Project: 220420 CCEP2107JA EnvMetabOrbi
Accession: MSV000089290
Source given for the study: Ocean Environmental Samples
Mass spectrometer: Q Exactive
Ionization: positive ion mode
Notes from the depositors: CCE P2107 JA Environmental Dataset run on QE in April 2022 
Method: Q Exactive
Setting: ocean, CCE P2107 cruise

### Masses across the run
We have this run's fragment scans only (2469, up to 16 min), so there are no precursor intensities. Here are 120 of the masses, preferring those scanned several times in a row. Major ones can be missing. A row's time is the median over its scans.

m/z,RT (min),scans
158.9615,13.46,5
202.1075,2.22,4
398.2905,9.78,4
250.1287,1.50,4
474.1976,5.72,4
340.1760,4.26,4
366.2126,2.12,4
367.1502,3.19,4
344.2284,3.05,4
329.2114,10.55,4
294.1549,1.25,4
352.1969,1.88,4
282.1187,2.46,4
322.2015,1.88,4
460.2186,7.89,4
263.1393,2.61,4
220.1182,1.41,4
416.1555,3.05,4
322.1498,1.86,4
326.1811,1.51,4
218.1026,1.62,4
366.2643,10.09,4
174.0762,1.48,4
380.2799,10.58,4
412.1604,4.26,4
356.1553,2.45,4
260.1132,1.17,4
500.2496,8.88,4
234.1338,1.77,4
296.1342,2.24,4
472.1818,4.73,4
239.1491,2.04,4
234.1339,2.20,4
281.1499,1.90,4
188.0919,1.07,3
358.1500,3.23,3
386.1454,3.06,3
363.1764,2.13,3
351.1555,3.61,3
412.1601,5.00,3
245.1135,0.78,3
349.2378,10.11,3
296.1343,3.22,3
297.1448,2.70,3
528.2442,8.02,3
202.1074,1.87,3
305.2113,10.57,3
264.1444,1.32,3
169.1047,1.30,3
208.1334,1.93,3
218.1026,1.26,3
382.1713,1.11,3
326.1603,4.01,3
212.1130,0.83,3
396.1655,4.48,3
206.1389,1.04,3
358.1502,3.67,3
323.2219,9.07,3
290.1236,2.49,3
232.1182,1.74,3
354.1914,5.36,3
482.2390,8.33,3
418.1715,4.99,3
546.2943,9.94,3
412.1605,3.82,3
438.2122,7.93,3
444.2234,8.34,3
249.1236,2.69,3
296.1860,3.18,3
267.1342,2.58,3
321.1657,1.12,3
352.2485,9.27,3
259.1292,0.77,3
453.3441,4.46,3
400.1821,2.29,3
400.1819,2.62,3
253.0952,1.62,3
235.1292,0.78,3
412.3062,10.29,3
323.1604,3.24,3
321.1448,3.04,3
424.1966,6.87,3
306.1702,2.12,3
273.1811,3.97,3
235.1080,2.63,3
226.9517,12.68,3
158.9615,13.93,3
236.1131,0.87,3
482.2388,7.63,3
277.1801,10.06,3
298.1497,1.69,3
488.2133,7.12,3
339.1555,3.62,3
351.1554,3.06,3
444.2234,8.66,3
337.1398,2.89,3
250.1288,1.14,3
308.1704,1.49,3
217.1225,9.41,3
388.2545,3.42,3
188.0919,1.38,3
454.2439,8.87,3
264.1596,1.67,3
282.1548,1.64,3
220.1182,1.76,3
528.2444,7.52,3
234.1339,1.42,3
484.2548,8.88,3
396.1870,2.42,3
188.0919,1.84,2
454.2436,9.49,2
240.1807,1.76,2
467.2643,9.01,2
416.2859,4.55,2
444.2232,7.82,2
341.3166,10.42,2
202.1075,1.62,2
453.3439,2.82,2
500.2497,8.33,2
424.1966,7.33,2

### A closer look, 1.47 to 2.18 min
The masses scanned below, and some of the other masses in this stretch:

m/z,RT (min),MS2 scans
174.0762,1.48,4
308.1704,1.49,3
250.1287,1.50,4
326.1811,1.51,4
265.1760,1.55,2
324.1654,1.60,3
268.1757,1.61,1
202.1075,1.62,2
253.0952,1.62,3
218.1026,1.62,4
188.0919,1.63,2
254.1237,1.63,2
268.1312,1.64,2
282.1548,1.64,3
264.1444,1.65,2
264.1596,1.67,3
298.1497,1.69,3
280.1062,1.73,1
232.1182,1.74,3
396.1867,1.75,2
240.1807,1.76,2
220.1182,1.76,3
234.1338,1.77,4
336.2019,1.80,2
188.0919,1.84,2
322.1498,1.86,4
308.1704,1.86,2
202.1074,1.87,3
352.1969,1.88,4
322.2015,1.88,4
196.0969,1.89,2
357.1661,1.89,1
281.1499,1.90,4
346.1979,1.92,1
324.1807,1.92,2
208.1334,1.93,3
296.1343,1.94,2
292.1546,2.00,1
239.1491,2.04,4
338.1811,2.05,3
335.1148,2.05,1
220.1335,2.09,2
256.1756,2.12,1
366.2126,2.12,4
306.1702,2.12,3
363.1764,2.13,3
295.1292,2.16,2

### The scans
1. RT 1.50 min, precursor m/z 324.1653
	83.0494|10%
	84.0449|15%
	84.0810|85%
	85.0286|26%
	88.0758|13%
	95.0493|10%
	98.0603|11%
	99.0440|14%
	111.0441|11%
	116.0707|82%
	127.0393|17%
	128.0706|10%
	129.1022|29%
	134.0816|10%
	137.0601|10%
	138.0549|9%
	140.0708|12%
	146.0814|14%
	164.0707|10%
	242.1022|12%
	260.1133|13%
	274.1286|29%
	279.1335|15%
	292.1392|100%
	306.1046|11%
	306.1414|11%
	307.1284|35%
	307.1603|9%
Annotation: Ion formula probably C13H26NO8+. (p = 0.67).
Peaks: 83.0494 = C5H7O+; 84.0449 = C4H6NO+; 84.0810 = C5H10N+; 85.0286 = C4H5O2+; 88.0758 = C4H10NO+; 95.0493 = C6H7O+; 98.0603 = C5H8NO+; 99.0440 = C5H7O2+; 111.0441 = C6H7O2+; 116.0707 = C5H10NO2+; 127.0393 = C6H7O3+; 128.0706 = C6H10NO2+; 134.0816 = C5H12NO3+; 137.0601 = C8H9O2+; 138.0549 = C7H8NO2+; 140.0708 = C7H10NO2+; 146.0814 = C6H12NO3+; 164.0707 = C9H10NO2+; 242.1022 = C11H16NO5+; 260.1133 = C11H18NO6+; 274.1286 = C12H20NO6+; 292.1392 = C12H22NO7+ (CH4O lost)

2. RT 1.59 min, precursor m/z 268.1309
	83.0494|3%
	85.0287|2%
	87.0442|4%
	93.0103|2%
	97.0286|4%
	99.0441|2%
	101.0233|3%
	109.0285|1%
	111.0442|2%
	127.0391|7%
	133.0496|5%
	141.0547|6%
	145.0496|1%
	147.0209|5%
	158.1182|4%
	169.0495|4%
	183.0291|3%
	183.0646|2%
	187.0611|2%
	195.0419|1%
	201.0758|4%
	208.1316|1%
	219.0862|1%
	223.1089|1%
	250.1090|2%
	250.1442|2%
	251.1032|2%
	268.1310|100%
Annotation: Candidate ion formulas, none certain: C10H23NO5P+ 0.67. Assuming C10H23NO5P+: assigned product ions: 223.1089 C9H20O4P+, 195.0419 C6H12O5P+, 158.1182 C8H16NO2+, 147.0209 C5H8O3P+, 111.0442 C6H7O2+, 109.0285 C6H5O2+, 99.0441 C5H7O2+, 97.0286 C5H5O2+, 87.0442 C4H7O2+, 85.0287 C4H5O2+, 83.0494 C5H7O+. Losses from the precursor: CH3NO to 223.1089.

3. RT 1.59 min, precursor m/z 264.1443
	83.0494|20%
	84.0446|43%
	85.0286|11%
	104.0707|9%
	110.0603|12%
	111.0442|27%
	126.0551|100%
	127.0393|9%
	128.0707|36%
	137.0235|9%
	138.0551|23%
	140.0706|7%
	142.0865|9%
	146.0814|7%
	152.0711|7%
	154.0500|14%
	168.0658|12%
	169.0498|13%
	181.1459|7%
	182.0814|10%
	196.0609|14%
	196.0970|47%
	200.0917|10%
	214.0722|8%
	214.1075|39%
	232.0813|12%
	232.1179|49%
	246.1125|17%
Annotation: Likely formula C11H21NO6 ([M+H]+, ion C11H22NO6+). (p = 0.85).
Peaks: 83.0494 = C5H7O+; 84.0446 = C4H6NO+; 85.0286 = C4H5O2+; 104.0707 = C4H10NO2+; 110.0603 = C6H8NO+; 111.0442 = C6H7O2+; 126.0551 = C6H8NO2+; 127.0393 = C6H7O3+; 128.0707 = C6H10NO2+; 137.0235 = C7H5O3+; 138.0551 = C7H8NO2+; 140.0706 = C7H10NO2+; 142.0865 = C7H12NO2+; 146.0814 = C6H12NO3+; 152.0711 = C8H10NO2+; 168.0658 = C8H10NO3+; 169.0498 = C8H9O4+; 182.0814 = C9H12NO3+; 196.0970 = C10H14NO3+; 200.0917 = C9H14NO4+; 214.1075 = C10H16NO4+; 232.1179 = C10H18NO5+ (CH4O lost)

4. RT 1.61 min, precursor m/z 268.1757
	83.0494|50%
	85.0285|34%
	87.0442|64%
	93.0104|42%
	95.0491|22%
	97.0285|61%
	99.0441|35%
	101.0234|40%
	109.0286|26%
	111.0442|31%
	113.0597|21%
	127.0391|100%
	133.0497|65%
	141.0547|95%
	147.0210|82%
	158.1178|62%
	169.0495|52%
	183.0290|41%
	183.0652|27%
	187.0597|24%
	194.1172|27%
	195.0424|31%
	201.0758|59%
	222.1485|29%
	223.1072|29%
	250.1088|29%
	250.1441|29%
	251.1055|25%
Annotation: Ion formula probably C11H26NO6+. (p = 0.56).
Peaks: 83.0494 = C5H7O+; 85.0285 = C4H5O2+; 87.0442 = C4H7O2+; 95.0491 = C6H7O+; 97.0285 = C5H5O2+; 99.0441 = C5H7O2+; 101.0234 = C4H5O3+; 109.0286 = C6H5O2+; 111.0442 = C6H7O2+; 113.0597 = C6H9O2+; 127.0391 = C6H7O3+; 133.0497 = C5H9O4+; 141.0547 = C7H9O3+; 158.1178 = C8H16NO2+

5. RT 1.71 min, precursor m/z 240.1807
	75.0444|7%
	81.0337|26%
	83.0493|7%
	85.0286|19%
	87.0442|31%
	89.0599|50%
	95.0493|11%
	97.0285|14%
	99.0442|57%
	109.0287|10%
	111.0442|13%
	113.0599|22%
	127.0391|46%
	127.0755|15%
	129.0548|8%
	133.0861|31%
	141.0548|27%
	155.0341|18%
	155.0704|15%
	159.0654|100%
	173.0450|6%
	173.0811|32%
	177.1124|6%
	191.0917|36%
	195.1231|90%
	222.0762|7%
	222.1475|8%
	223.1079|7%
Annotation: Likely formula C10H22O5 ([M+NH4]+, ion C10H26NO5+). (p = 0.90).
Peaks: 75.0444 = C3H7O2+; 81.0337 = C5H5O+; 83.0493 = C5H7O+; 85.0286 = C4H5O2+; 87.0442 = C4H7O2+; 89.0599 = C4H9O2+; 95.0493 = C6H7O+; 97.0285 = C5H5O2+; 99.0442 = C5H7O2+; 111.0442 = C6H7O2+; 113.0599 = C6H9O2+; 127.0755 = C7H11O2+; 129.0548 = C6H9O3+; 177.1124 = C8H17O4+; 195.1231 = C8H19O5+ (C2H7N lost)

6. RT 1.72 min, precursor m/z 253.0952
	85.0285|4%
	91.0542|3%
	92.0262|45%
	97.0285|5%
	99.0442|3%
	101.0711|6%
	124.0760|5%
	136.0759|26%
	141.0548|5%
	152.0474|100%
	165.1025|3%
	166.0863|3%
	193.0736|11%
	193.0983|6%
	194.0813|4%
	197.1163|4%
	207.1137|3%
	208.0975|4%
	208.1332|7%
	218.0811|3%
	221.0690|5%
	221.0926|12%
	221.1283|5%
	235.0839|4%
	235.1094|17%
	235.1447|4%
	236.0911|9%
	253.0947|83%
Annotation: Losses from the precursor: C2H4O2 to 193.0736. Low-mass fragments fit 136.0759 C8H10NO+, 101.0711 C4H9N2O+, 97.0285 C5H5O2+. Commonly read as 136.0759 (tyrosine immonium), though other structures fit.

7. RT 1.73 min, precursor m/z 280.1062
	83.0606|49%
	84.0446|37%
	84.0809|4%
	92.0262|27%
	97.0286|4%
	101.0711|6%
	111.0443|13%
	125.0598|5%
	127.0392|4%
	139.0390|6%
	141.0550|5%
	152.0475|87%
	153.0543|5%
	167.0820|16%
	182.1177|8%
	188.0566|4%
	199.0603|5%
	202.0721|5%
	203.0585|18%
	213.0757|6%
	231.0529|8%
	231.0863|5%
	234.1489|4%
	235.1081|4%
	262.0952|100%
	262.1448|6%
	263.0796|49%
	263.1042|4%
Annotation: Candidate ion formulas, none certain: C14H15N3NaO2+ 0.45; C10H19ClN3O4+ 0.22. Losses from the precursor: NH3 to 263.0796, H2O to 262.0952. Low-mass fragments fit 167.0820 C8H11N2O2+, 125.0598 C7H9O2+, 111.0443 C6H7O2+, 101.0711 C4H9N2O+, 84.0446 C4H6NO+, 83.0606 C4H7N2+. Commonly read as 84.0446 (glutamate or glutamine fragment), though other structures fit.

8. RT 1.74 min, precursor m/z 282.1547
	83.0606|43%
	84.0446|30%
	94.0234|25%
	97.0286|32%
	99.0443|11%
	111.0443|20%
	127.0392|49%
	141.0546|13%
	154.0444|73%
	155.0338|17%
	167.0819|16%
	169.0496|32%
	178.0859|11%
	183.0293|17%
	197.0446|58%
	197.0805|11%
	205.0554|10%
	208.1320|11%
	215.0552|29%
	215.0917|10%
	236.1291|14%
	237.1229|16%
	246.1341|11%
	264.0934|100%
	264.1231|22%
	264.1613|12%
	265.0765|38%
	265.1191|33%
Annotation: Ion formula probably C11H24NO7+. A better scan would help confirm this.

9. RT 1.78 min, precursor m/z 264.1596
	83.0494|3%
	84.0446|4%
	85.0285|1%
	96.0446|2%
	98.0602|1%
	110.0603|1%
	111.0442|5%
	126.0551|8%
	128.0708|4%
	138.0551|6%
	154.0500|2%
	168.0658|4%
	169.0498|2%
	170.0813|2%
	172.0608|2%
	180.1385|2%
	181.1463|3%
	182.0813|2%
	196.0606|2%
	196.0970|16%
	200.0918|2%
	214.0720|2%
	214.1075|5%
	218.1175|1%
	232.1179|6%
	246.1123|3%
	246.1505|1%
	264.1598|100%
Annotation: Ion formula probably C15H22NO3+. A better scan would help confirm this. (p = 0.80).
Peaks: 83.0494 = C5H7O+; 84.0446 = C4H6NO+; 85.0285 = C4H5O2+; 96.0446 = C5H6NO+; 98.0602 = C5H8NO+; 110.0603 = C6H8NO+; 111.0442 = C6H7O2+; 126.0551 = C6H8NO2+; 128.0708 = C6H10NO2+; 138.0551 = C7H8NO2+; 154.0500 = C7H8NO3+; 168.0658 = C8H10NO3+ (C7H12 lost); 170.0813 = C8H12NO3+ (C7H10 lost); 180.1385 = C11H18NO+ (C4H4O2 lost); 182.0813 = C9H12NO3+ (C6H10 lost); 196.0970 = C10H14NO3+ (C5H8 lost); 218.1175 = C13H16NO2+ (C2H6O lost); 264.1598 = precursor

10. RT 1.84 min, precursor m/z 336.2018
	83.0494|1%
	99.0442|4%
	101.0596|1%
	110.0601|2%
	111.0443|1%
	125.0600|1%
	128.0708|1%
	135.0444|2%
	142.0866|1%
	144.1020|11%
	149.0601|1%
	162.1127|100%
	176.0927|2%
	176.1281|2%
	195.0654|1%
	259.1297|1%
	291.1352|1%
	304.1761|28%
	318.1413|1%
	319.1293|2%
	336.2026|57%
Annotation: Likely formula C15H29NO7 ([M+H]+, ion C15H30NO7+). (p = 0.73).
Peaks: 99.0442 = C5H7O2+; 144.1020 = C7H14NO2+; 162.1127 = C7H16NO3+; 304.1761 = C14H26NO6+ (CH4O lost); 336.2026 = precursor

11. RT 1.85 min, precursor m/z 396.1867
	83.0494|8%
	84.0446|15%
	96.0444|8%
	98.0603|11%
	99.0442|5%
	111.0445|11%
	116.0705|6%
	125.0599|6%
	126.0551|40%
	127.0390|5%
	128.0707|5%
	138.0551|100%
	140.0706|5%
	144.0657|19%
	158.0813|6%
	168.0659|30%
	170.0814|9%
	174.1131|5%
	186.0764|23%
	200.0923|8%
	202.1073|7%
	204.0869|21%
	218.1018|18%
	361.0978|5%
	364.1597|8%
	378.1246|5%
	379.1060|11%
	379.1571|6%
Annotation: Tentatively COC1OC(C)C(OC2OC(CO)C(O)C(OC)C2NC(C)=O)C(O)C1O or a related isomer (C16H29NO10, [M+H]+). (p = 0.51). Class: Organooxygen compounds.
Peaks: 83.0494 = C5H7O+; 84.0446 = C4H6NO+; 96.0444 = C5H6NO+; 98.0603 = C5H8NO+; 99.0442 = C5H7O2+; 111.0445 = C6H7O2+; 116.0705 = C5H10NO2+; 125.0599 = C7H9O2+; 126.0551 = C6H8NO2+; 127.0390 = C6H7O3+; 128.0707 = C6H10NO2+; 138.0551 = C7H8NO2+; 140.0706 = C7H10NO2+; 144.0657 = C6H10NO3+; 158.0813 = C7H12NO3+; 168.0659 = C8H10NO3+; 170.0814 = C8H12NO3+; 174.1131 = C8H16NO3+; 186.0764 = C8H12NO4+; 200.0923 = C9H14NO4+; 202.1073 = C9H16NO4+; 204.0869 = C8H14NO5+; 218.1018 = C9H16NO5+; 364.1597 = C15H26NO9+ (CH4O lost)

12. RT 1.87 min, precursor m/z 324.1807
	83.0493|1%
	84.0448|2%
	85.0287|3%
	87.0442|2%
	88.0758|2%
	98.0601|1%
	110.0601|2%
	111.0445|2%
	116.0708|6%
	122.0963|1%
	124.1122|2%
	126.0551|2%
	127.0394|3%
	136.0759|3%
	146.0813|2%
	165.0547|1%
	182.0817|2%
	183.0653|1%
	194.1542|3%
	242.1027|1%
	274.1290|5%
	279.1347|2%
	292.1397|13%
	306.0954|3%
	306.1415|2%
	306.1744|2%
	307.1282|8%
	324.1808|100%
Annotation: Ion formula probably C17H26NO5+. This ion alone may not settle the call. (p = 0.78).
Peaks: 83.0493 = C5H7O+; 84.0448 = C4H6NO+; 85.0287 = C4H5O2+; 87.0442 = C4H7O2+; 88.0758 = C4H10NO+; 98.0601 = C5H8NO+; 110.0601 = C6H8NO+; 111.0445 = C6H7O2+; 116.0708 = C5H10NO2+; 122.0963 = C8H12N+; 124.1122 = C8H14N+; 126.0551 = C6H8NO2+; 127.0394 = C6H7O3+; 136.0759 = C8H10NO+; 146.0813 = C6H12NO3+; 165.0547 = C9H9O3+; 182.0817 = C9H12NO3+; 183.0653 = C9H11O4+; 194.1542 = C12H20NO+; 242.1027 = C11H16NO5+ (C6H10 lost); 324.1808 = precursor

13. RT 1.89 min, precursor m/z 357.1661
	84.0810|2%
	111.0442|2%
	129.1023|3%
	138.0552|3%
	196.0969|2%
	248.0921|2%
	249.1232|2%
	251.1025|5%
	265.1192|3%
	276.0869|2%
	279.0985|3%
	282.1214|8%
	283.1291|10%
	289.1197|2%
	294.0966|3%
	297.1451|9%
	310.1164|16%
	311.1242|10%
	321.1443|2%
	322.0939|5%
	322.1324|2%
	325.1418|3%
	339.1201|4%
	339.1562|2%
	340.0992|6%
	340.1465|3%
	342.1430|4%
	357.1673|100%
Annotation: Ion formula probably C16H25N2O7+. (p = 0.55).
Peaks: 84.0810 = C5H10N+; 111.0442 = C6H7O2+; 129.1023 = C6H13N2O+; 138.0552 = C7H8NO2+; 196.0969 = C10H14NO3+; 248.0921 = C13H14NO4+; 249.1232 = C13H17N2O3+; 251.1025 = C12H15N2O4+; 265.1192 = C13H17N2O4+ (C3H8O3 lost); 276.0869 = C14H14NO5+; 279.0985 = C13H15N2O5+; 282.1214 = C13H18N2O5+•; 283.1291 = C13H19N2O5+ (C3H6O2 lost); 294.0966 = C14H16NO6+; 297.1451 = C14H21N2O5+ (C2H4O2 lost); 310.1164 = C14H18N2O6+•; 311.1242 = C14H19N2O6+ (C2H6O lost); 321.1443 = C16H21N2O5+ (2 H2O lost); 339.1562 = C16H23N2O6+ (H2O lost); 342.1430 = C15H22N2O7+•; 357.1673 = precursor

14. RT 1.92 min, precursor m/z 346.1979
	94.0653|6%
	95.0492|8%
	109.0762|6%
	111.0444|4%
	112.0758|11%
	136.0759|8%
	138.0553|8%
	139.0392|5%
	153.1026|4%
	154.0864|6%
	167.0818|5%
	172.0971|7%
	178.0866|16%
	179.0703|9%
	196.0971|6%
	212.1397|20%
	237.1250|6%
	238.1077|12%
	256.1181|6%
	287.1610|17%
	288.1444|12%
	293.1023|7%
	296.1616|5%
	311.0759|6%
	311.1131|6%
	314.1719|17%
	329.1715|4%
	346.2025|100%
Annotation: Candidate ion formulas, none certain: C15H28N3O6+ 0.83. Top candidate: [M+H]+ of C15H27N3O6. Assuming C15H28N3O6+: assigned ions: 329.1715 C15H25N2O6+, 314.1719 C14H24N3O5+, 296.1616 C14H22N3O4+, 288.1444 C13H22NO6+, 287.1610 C13H23N2O5+, 256.1181 C12H18NO5+, 238.1077 C12H16NO4+, 212.1397 C10H18N3O2+, 196.0971 C10H14NO3+, 179.0703 C10H11O3+, 178.0866 C10H12NO2+, 172.0971 C8H14NO3+, 167.0818 C8H11N2O2+, 154.0864 C8H12NO2+, 153.1026 C8H13N2O+, 139.0392 C7H7O3+, 138.0553 C7H8NO2+, 136.0759 C8H10NO+, 112.0758 C6H10NO+, 111.0444 C6H7O2+, 109.0762 C6H9N2+, 95.0492 C6H7O+, 94.0653 C6H8N+. Losses from the precursor: NH3 to 329.1715, CH4O to 314.1719.

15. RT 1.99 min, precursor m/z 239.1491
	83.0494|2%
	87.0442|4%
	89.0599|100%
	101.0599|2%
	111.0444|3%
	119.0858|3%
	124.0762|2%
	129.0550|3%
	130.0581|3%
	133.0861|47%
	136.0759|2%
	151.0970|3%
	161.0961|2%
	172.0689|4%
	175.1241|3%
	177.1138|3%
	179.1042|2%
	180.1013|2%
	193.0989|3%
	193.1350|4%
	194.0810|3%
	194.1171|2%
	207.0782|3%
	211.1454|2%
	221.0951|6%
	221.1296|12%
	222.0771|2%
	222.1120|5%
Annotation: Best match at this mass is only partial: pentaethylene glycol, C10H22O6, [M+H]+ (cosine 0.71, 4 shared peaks). Candidate ion formulas, none certain: C10H23O6+ 0.78. Top candidate: [M+H]+ of C10H22O6. Assuming C10H23O6+: assigned product ions: 133.0861 C6H13O3+, 89.0599 C4H9O2+, 87.0442 C4H7O2+.

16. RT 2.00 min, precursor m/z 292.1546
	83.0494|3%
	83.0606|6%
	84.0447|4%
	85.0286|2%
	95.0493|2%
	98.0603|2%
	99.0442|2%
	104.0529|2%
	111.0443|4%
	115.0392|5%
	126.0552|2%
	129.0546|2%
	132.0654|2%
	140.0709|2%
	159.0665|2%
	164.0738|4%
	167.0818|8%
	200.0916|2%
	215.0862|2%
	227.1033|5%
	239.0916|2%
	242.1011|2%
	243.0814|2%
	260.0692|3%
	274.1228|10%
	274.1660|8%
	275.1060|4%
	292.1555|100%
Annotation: Ion formula probably C16H22NO4+.

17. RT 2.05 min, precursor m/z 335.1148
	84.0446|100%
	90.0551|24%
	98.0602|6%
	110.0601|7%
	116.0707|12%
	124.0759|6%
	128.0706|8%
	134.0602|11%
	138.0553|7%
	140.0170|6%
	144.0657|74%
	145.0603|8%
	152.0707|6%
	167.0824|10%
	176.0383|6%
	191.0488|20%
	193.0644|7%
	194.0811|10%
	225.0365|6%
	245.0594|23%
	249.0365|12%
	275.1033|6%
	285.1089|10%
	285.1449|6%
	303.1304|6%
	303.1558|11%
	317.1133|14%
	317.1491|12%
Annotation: Low-mass fragments fit 152.0707 C8H10NO2+, 144.0657 C6H10NO3+, 138.0553 C7H8NO2+, 128.0706 C6H10NO2+, 124.0759 C7H10NO+, 116.0707 C5H10NO2+, 110.0601 C6H8NO+, 98.0602 C5H8NO+, 90.0551 C3H8NO2+, 84.0446 C4H6NO+. Commonly read as 84.0446 (glutamate or glutamine fragment), though other structures fit.

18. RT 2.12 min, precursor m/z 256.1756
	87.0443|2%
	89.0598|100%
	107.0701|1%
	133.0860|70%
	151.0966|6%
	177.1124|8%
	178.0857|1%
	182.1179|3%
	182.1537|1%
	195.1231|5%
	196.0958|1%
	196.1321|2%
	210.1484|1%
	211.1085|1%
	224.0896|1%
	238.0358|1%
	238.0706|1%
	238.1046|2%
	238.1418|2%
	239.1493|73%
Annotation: Best structure, with high confidence: pentaethylene glycol, OCCOCCOCCOCCOCCO (C10H22O6, [M+NH4]+). (p = 0.91).
Ranked candidates for C10H22O6 [M+NH4]+: 0.91 pentaethylene glycol, OCCOCCOCCOCCOCCO; 0.09 not listed
Peaks: 89.0598 = C4H9O2+; 133.0860 = C6H13O3+; 151.0966 = C6H15O4+; 177.1124 = C8H17O4+; 195.1231 = C8H19O5+ (C2H7NO lost); 239.1493 = C10H23O6+ (NH3 lost)

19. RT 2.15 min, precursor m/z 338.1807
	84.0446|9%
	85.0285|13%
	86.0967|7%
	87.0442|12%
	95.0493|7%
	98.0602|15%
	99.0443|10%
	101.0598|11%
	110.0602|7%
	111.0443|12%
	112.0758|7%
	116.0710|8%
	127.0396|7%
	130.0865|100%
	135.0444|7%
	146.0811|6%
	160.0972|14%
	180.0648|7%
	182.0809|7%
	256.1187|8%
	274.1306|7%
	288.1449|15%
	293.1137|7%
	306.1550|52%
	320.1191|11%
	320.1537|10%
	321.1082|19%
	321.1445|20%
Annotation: Ion formula probably C14H28NO8+. A better scan would help confirm this. (p = 0.73).
Peaks: 84.0446 = C4H6NO+; 85.0285 = C4H5O2+; 86.0967 = C5H12N+; 87.0442 = C4H7O2+; 95.0493 = C6H7O+; 98.0602 = C5H8NO+; 99.0443 = C5H7O2+; 101.0598 = C5H9O2+; 110.0602 = C6H8NO+; 111.0443 = C6H7O2+; 112.0758 = C6H10NO+; 116.0710 = C5H10NO2+; 127.0396 = C6H7O3+; 130.0865 = C6H12NO2+; 135.0444 = C8H7O2+; 146.0811 = C6H12NO3+; 160.0972 = C7H14NO3+; 180.0648 = C9H10NO3+; 182.0809 = C9H12NO3+; 256.1187 = C12H18NO5+; 288.1449 = C13H22NO6+; 306.1550 = C13H24NO7+ (CH4O lost)

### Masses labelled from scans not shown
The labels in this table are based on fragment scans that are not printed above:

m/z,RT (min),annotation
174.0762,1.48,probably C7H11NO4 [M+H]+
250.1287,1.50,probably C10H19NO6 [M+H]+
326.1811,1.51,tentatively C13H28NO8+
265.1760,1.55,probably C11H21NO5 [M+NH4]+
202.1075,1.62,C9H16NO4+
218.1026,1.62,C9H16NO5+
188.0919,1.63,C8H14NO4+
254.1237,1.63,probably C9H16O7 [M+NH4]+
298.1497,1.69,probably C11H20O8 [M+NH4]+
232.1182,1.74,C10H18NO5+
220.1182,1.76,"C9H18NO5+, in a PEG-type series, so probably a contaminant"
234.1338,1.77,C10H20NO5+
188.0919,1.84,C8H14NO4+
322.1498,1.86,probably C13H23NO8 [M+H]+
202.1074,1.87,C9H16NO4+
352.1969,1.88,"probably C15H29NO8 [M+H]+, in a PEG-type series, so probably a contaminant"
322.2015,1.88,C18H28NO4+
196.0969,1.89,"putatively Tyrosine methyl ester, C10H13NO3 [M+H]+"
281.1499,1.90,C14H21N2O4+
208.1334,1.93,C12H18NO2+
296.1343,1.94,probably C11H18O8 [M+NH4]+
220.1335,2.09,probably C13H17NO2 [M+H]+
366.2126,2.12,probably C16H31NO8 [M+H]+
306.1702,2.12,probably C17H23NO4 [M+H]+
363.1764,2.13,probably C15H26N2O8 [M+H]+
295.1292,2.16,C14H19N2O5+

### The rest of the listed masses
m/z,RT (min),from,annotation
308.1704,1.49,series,"likely a PEG-type polymer or detergent, in a series 44.026 Da apart in neutral mass"
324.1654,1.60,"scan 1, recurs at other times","tentatively C13H26NO8+ (perhaps background, or a peak's tail)"
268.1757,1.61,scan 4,tentatively C11H26NO6+
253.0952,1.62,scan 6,not assigned
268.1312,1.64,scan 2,not assigned
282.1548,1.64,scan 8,tentatively C11H24NO7+
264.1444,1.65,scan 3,"probably C11H21NO6 [M+H]+, in a PEG-type series, so probably a contaminant"
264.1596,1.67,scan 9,tentatively C15H22NO3+
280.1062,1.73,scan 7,not assigned
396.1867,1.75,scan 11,"tentatively COC1OC(C)C(OC2OC(CO)C(O)C(OC)C2NC(C)=O)C(O)C1O or an isomer, C16H29NO10 [M+H]+"
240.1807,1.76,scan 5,probably C10H22O5 [M+NH4]+
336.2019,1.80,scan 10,probably C15H29NO7 [M+H]+
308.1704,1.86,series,"likely a PEG-type polymer or detergent, in a series 44.026 Da apart in neutral mass"
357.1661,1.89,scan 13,tentatively C16H25N2O7+
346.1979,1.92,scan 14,not assigned
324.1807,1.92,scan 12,tentatively C17H26NO5+
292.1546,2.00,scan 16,tentatively C16H22NO4+
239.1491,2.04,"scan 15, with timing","probably [M+H]+ of the molecule that gives 256.1756 (pentaethylene glycol), usually a lab contaminant"
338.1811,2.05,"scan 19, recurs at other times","tentatively C14H28NO8+ (perhaps background, or a peak's tail)"
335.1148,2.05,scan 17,not assigned
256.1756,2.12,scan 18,"pentaethylene glycol, C10H22O6 [M+NH4]+, usually a lab contaminant"

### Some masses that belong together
- At 2.12 min, 2 masses probably come from one molecule, pentaethylene glycol (C10H22O6), usually a lab contaminant: 256.1756 [M+NH4]+ and 239.1491 [M+H]+.